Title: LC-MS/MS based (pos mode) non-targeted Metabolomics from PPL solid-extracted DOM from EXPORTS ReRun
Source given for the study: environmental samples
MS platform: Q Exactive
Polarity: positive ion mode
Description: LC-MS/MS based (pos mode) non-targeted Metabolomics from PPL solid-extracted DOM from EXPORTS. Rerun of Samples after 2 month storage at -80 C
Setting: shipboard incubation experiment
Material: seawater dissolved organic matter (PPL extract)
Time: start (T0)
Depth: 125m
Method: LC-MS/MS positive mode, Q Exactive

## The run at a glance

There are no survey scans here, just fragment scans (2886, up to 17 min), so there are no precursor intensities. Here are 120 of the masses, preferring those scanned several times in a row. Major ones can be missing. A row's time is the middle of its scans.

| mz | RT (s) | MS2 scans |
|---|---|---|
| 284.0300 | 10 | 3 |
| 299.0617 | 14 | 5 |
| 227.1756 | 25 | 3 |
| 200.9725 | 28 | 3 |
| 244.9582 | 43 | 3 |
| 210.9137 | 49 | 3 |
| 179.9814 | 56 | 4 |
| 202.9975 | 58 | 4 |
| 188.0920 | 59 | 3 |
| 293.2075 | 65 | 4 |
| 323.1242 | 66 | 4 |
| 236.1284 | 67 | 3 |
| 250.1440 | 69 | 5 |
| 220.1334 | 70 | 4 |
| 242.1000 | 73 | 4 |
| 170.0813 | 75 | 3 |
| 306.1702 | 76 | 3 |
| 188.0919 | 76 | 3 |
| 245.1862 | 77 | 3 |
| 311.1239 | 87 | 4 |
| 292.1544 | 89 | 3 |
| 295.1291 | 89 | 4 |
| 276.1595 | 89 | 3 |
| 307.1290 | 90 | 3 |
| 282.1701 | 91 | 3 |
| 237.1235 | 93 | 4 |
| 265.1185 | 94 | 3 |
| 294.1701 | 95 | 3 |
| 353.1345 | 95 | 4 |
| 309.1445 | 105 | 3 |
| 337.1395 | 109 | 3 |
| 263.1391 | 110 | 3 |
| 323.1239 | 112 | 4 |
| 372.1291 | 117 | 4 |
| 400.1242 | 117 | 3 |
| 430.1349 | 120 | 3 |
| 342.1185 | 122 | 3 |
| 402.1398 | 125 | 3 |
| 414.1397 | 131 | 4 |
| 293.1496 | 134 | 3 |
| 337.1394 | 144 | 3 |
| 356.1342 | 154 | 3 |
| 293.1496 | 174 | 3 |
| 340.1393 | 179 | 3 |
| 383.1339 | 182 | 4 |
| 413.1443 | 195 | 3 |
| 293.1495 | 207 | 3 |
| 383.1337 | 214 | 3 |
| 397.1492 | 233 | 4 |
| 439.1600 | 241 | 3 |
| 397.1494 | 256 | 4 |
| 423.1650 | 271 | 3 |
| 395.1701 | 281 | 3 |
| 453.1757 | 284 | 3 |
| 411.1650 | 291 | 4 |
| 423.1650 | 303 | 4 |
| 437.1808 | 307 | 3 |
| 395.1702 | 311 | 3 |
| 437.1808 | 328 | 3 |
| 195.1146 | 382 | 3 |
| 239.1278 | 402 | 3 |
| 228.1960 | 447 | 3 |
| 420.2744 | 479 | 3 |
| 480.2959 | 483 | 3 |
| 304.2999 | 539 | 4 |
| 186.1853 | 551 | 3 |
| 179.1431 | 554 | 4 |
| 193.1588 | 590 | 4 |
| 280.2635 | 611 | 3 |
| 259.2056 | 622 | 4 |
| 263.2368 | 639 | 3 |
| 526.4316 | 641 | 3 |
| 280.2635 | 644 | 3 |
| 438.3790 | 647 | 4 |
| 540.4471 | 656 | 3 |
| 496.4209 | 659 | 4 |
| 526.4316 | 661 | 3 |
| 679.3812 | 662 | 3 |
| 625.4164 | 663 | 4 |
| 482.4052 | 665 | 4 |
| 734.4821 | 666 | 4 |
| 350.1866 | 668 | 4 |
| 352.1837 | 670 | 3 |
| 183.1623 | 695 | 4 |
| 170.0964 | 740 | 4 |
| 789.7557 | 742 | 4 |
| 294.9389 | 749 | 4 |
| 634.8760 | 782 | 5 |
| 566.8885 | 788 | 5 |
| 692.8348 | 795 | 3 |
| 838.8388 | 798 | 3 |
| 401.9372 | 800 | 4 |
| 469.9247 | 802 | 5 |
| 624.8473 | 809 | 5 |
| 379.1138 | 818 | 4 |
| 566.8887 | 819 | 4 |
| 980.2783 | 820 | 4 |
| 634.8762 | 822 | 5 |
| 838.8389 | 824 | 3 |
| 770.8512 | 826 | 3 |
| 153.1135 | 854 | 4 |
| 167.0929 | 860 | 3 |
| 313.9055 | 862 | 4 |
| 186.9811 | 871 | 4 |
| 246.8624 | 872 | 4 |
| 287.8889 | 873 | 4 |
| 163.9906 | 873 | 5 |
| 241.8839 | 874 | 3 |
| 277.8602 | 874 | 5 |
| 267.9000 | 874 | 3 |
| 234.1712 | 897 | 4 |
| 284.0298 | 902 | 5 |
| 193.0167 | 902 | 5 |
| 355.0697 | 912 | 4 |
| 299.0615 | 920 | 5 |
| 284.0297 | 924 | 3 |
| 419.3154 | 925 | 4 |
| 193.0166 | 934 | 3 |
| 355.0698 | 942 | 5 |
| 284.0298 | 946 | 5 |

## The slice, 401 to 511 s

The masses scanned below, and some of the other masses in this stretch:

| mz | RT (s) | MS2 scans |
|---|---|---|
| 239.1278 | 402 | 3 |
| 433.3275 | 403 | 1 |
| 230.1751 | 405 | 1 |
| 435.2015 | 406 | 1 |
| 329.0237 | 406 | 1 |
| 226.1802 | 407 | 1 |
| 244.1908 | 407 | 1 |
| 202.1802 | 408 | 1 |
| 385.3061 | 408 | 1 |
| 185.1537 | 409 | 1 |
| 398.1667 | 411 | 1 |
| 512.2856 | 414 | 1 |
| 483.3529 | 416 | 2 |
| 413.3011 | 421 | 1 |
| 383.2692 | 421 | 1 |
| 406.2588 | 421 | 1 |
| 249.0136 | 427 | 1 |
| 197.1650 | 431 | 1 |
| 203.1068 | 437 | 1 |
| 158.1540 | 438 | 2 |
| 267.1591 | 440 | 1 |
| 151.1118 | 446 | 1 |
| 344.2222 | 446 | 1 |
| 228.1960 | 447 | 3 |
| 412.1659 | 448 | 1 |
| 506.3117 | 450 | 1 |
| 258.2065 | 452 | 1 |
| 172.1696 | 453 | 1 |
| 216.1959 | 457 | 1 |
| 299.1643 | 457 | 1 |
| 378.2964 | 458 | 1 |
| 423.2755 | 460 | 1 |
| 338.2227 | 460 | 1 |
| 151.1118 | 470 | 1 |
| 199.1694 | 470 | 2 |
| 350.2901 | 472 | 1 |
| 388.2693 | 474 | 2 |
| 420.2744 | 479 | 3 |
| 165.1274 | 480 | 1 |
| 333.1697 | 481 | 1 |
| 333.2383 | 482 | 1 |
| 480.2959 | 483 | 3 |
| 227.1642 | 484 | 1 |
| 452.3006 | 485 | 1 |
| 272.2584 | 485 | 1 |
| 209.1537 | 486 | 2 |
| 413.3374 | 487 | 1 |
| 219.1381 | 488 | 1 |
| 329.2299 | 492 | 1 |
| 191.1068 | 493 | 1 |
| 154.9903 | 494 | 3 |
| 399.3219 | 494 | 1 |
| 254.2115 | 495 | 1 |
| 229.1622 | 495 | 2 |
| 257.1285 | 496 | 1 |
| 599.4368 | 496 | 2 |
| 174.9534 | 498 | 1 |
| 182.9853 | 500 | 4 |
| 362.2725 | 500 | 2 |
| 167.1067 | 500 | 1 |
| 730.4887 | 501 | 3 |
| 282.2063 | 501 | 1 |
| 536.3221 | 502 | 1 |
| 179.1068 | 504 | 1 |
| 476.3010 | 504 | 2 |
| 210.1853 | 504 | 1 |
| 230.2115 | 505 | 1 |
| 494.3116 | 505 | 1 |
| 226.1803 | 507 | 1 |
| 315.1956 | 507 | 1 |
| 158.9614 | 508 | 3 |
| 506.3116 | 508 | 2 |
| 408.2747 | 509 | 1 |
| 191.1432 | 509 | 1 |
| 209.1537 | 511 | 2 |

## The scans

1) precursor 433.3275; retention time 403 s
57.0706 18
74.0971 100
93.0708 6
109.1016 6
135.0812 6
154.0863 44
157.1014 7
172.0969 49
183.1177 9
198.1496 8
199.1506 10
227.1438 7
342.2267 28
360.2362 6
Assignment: By mass alone: 172.0969 C8H14NO3+, 157.1014 C12H13+, 154.0863 C8H12NO2+, 135.0812 C9H11O+, 109.1016 C8H13+, 74.0971 C4H12N+. Formula candidates: C22H45N2O6+ 0.48. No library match.

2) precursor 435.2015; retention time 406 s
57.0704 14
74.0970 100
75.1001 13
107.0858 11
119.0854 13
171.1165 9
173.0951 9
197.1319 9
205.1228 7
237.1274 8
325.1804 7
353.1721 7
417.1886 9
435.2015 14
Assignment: Tentative composition C23H31O8+. This spectrum alone may not be enough to confirm it. Much of the strong signal is not assigned to this ion.

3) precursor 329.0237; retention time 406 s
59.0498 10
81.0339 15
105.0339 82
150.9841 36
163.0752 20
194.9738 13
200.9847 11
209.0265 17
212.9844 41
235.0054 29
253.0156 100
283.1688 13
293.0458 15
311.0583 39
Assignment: By mass alone: 81.0339 C5H5O+, 59.0498 C3H7O+. Formula: undetermined. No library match.

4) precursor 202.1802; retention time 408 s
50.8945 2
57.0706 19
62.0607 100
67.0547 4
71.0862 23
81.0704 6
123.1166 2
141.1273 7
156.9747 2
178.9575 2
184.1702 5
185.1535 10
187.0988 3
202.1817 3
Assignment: Tentatively N-(2-hydroxyethyl)nonanamide, CCCCCCCCC(=O)NCCO (C11H23NO2, [M+H]+).
Peak assignments:
202.1817 C11H24NO2+ (precursor)
185.1535 C11H21O2+ (NH3 lost)
184.1702 C11H22NO+ (H2O lost)
141.1273 C9H17O+ (C2H7NO lost)
81.0704 C6H9+
71.0862 C5H11+ (C6H13NO2 lost)
62.0607 C2H8NO+ (C9H16O lost)
57.0706 C4H9+ (C7H15NO2 lost)
Chance of each structure for C11H23NO2 [M+H]+:
N-(2-hydroxyethyl)nonanamide, CCCCCCCCC(=O)NCCO 68%
something else 32%

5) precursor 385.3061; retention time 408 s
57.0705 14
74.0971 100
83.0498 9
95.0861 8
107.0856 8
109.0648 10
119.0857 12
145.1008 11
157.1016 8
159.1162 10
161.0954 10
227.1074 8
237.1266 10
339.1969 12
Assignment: By mass alone: 157.1016 C12H13+, 119.0857 C9H11+, 109.0648 C7H9O+, 107.0856 C8H11+, 95.0861 C7H11+, 83.0498 C5H7O+, 57.0705 C4H9+. Formula: undetermined. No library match.

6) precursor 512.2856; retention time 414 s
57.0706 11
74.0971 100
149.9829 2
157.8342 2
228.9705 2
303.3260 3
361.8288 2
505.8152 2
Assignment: By mass alone: 74.0971 C4H12N+. Formula candidates: C26H42NO9+ 0.55. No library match.

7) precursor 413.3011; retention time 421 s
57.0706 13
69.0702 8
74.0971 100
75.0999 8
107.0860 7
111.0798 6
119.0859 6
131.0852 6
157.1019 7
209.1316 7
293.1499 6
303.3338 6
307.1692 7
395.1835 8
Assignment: By mass alone: 157.1019 C12H13+, 119.0859 C9H11+, 107.0860 C8H11+, 74.0971 C4H12N+, 69.0702 C5H9+. Formula candidates: C22H41N2O5+ 0.30. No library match.

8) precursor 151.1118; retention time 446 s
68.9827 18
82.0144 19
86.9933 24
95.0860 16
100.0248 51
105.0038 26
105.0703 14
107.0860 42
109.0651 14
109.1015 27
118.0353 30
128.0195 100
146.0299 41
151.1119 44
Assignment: Ion formula C10H15O+; adduct and structure open. Much of the strong signal is not assigned to this ion.

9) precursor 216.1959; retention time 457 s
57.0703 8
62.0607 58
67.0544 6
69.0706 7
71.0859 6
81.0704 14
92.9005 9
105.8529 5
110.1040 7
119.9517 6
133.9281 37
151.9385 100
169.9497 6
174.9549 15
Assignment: Ion formula C12H26NO2+; adduct and structure open. Much of the strong signal is not assigned to this ion.

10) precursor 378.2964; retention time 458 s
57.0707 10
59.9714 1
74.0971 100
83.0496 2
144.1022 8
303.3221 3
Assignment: Formula candidates: C18H40N3O5+ 0.62. Assuming C18H40N3O5+: assigned product ions: 144.1022 C7H14NO2+, 74.0971 C4H12N+, 57.0707 C4H9+. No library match.

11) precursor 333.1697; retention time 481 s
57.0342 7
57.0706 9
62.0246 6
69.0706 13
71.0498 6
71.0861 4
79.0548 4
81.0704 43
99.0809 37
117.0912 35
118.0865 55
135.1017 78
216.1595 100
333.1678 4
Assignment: Tentative composition C19H25O5+.
Peak assignments:
333.1678 C19H25O5+ (precursor)
135.1017 C6H15O3+ (C13H10O2 lost)
117.0912 C6H13O2+
99.0809 C6H11O+
81.0704 C6H9+
71.0861 C5H11+
71.0498 C4H7O+
69.0706 C5H9+
57.0706 C4H9+
57.0342 C3H5O+

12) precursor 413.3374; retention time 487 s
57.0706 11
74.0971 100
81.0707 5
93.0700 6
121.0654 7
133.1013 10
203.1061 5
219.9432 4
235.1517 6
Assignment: Tentative composition C23H45N2O4+. This ion alone may not settle the call.
Peak assignments:
133.1013 C10H13+
121.0654 C8H9O+
93.0700 C7H9+
81.0707 C6H9+
74.0971 C4H12N+
57.0706 C4H9+

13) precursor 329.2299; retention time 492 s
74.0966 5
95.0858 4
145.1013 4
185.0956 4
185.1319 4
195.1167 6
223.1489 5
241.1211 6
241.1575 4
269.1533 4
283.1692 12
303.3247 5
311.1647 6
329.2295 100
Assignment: Ion formula C16H34NaO5+; adduct and structure open. This ion alone may not settle the call.

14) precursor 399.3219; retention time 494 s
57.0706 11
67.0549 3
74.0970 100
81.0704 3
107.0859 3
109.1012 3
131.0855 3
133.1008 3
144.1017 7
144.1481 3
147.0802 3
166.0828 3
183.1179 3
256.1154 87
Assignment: Tentative composition C22H43N2O4+. This ion alone may not settle the call.
Peak assignments:
144.1017 C7H14NO2+
74.0970 C4H12N+
57.0706 C4H9+

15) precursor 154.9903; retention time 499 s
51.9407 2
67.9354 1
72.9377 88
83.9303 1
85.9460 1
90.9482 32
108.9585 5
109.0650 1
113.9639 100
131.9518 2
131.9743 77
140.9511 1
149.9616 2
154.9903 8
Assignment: Likely inorganic or metal-containing ion.

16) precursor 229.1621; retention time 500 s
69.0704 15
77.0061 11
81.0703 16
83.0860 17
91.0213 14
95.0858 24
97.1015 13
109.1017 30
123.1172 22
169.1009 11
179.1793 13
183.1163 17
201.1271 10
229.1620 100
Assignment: Tentative composition C13H25OS+.
Peak assignments:
229.1620 C13H25OS+ (precursor)
179.1793 C13H23+ (H2OS lost)
123.1172 C9H15+ (C4H10OS lost)
109.1017 C8H13+ (C5H12OS lost)
97.1015 C7H13+ (C6H12OS lost)
95.0858 C7H11+ (C6H14OS lost)
91.0213 C3H7OS+ (C10H18 lost)
83.0860 C6H11+ (C7H14OS lost)
81.0703 C6H9+ (C7H16OS lost)
77.0061 C2H5OS+ (C11H20 lost)
69.0704 C5H9+ (C8H16OS lost)

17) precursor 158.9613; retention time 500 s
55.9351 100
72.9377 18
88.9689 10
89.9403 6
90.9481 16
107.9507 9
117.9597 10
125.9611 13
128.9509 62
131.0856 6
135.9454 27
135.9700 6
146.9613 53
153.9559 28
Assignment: Likely salt cluster ion.

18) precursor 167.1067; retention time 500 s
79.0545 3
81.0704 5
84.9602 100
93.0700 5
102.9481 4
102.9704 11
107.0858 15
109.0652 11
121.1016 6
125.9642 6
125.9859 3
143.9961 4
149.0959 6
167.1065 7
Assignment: Ion C10H15O2+, likely [M+H]+ of C10H14O2; structure open. Much of the strong signal is not assigned to this ion.

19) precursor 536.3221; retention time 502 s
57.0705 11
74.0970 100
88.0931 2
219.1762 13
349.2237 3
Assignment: By mass alone: 74.0970 C4H12N+, 57.0705 C4H9+. Formula: undetermined. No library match.

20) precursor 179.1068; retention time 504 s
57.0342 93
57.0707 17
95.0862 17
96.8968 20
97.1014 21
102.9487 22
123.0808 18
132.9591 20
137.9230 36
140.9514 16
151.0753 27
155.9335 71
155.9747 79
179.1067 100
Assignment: Ion C11H15O2+, likely [M+H]+ of C11H14O2; structure open.

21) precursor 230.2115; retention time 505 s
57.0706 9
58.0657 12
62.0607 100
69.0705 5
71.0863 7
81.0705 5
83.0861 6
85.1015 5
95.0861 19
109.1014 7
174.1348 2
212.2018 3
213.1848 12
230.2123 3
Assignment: [M+H]+ of C13H27NO2; a weak lead is N-(2-hydroxyethyl)undecanamide, CCCCCCCCCCC(=O)NCCO or something close to it. Likely class: Organonitrogen compounds.
Peak assignments:
230.2123 C13H28NO2+ (precursor)
213.1848 C13H25O2+ (NH3 lost)
109.1014 C8H13+
95.0861 C7H11+
85.1015 C6H13+ (C7H15NO2 lost)
83.0861 C6H11+ (C7H17NO2 lost)
81.0705 C6H9+
71.0863 C5H11+ (C8H17NO2 lost)
69.0705 C5H9+ (C8H19NO2 lost)
62.0607 C2H8NO+ (C11H20O lost)
58.0657 C3H8N+ (C10H20O2 lost)
57.0706 C4H9+ (C9H19NO2 lost)

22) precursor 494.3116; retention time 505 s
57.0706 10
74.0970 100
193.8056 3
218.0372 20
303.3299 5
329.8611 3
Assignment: Tentative composition C27H44NO7+. This ion alone may not settle the call.
Peak assignments:
74.0970 C4H12N+
57.0706 C4H9+

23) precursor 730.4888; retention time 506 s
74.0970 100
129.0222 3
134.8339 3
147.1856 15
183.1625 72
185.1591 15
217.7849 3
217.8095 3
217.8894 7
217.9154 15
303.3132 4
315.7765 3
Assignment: By mass alone: 74.0970 C4H12N+. Formula candidates: C42H68NO9+ 0.40. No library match.

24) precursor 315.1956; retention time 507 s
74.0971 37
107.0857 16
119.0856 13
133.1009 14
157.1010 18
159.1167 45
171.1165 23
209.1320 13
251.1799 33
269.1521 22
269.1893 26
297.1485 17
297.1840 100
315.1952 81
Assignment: Ion formula C20H27O3+; adduct and structure open. Likely class: Prenol lipids. This scan alone may not settle the call.
Peak assignments:
315.1952 C20H27O3+ (precursor)
251.1799 C19H23+ (CH2O2 + H2O lost)
171.1165 C13H15+ (C7H12O3 lost)
159.1167 C12H15+ (C8H12O3 lost)
157.1010 C12H13+ (C8H14O3 lost)
133.1009 C10H13+ (C10H14O3 lost)
119.0856 C9H11+ (C11H16O3 lost)
107.0857 C8H11+

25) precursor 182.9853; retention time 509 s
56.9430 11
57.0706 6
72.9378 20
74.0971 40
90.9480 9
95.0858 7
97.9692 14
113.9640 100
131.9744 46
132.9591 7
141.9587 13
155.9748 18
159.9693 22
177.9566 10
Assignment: Likely inorganic or metal-containing ion.

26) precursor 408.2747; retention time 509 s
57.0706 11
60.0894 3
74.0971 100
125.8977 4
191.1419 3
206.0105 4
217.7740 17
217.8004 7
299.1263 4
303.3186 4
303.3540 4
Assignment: Tentative composition C23H38NO5+. This scan alone may not settle the call.
Peak assignments:
74.0971 C4H12N+
57.0706 C4H9+

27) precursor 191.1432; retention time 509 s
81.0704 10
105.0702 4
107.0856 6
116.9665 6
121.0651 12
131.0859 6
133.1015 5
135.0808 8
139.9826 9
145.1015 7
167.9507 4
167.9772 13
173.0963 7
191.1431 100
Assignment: Ion formula C13H19O+; adduct and structure open.
Peak assignments:
191.1431 C13H19O+ (precursor)
145.1015 C11H13+ (C2H6O lost)
135.0808 C9H11O+ (C4H8 lost)
133.1015 C10H13+ (C3H6O lost)
131.0859 C10H11+ (C3H8O lost)
121.0651 C8H9O+ (C5H10 lost)
107.0856 C8H11+ (C5H8O lost)
105.0702 C8H9+ (C5H10O lost)
81.0704 C6H9+ (C7H10O lost)

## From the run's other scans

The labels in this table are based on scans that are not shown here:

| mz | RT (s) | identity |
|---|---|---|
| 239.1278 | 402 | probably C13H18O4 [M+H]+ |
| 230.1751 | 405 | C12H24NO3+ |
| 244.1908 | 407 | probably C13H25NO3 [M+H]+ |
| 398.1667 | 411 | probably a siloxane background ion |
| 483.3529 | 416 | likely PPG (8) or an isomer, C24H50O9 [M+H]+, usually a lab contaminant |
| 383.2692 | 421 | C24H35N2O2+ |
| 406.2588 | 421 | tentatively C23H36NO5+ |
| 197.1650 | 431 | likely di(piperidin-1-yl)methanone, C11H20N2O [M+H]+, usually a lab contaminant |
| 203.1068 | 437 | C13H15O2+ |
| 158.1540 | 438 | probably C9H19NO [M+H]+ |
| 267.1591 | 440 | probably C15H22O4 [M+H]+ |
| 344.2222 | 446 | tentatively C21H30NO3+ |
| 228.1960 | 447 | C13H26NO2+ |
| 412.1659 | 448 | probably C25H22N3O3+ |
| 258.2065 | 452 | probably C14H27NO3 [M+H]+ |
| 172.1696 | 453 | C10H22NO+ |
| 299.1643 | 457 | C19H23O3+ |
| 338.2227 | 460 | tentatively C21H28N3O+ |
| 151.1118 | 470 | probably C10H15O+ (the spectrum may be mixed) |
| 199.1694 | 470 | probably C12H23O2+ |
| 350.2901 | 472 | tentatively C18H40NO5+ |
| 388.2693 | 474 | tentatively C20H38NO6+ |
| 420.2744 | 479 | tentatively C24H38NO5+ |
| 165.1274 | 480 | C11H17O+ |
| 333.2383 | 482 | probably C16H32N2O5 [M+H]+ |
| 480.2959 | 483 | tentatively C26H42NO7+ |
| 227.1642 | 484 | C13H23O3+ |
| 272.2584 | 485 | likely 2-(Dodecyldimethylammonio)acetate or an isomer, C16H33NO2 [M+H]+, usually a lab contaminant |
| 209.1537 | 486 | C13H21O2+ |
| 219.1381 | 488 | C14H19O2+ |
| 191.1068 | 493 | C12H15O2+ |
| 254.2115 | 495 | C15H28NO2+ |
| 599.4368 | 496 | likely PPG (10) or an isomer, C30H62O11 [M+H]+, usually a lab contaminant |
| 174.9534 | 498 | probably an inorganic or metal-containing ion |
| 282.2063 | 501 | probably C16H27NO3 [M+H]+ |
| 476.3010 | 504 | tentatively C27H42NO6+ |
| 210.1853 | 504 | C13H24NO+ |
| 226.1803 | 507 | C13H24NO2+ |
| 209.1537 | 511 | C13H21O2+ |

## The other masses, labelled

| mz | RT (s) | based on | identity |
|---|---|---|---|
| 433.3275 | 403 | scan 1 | not assigned |
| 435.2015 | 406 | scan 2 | tentatively C23H31O8+ (the spectrum may be mixed) |
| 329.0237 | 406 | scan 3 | not assigned |
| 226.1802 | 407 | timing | probably [M+H-H2O]+ of the molecule that gives 244.1908 (C13H25NO3) |
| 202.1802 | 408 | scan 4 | tentatively N-(2-hydroxyethyl)nonanamide, C11H23NO2 [M+H]+ |
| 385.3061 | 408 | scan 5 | not assigned |
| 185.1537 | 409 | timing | probably [M+H-NH3]+ of the molecule that gives 202.1802 (tentatively N-(2-hydroxyethyl)nonanamide) |
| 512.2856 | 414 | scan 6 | not assigned |
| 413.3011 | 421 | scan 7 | not assigned |
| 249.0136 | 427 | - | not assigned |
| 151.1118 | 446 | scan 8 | probably C10H15O+ (the spectrum may be mixed) |
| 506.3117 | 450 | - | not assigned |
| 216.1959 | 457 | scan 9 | probably C12H26NO2+ (the spectrum may be mixed) |
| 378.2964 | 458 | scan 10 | not assigned |
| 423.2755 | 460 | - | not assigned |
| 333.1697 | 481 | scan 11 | tentatively C19H25O5+ |
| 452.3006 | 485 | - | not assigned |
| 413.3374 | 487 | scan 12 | tentatively C23H45N2O4+ |
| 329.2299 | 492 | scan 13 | probably C16H34NaO5+ |
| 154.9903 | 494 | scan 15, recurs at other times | probably an inorganic or metal-containing ion (perhaps background, or a peak's tail) |
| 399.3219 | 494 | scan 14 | tentatively C22H43N2O4+ |
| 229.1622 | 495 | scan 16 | tentatively C13H25OS+ |
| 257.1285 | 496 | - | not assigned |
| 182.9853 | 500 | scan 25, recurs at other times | probably an inorganic or metal-containing ion (perhaps background, or a peak's tail) |
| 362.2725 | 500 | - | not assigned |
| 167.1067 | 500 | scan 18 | probably C10H14O2 [M+H]+ (the spectrum may be mixed) |
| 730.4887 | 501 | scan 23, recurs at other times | not assigned (perhaps background, or a peak's tail) |
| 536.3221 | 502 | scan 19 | not assigned |
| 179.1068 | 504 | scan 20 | probably C11H14O2 [M+H]+ |
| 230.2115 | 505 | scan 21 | tentatively N-(2-hydroxyethyl)undecanamide or an isomer, C13H27NO2 [M+H]+ |
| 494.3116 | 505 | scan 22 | tentatively C27H44NO7+ |
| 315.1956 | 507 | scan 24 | probably C20H27O3+ |
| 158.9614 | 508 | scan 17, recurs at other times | probably a salt cluster ion (perhaps background, or a peak's tail) |
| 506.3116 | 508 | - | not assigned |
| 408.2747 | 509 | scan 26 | tentatively C23H38NO5+ |
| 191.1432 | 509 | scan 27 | C13H19O+ |

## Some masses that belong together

- At 407 s, 2 masses probably come from one molecule, C13H25NO3: 244.1908 [M+H]+ and 226.1802 [M+H-H2O]+.
- At 408 s, 2 masses probably come from one molecule, tentatively N-(2-hydroxyethyl)nonanamide (C11H23NO2): 202.1802 [M+H]+ and 185.1537 [M+H-NH3]+.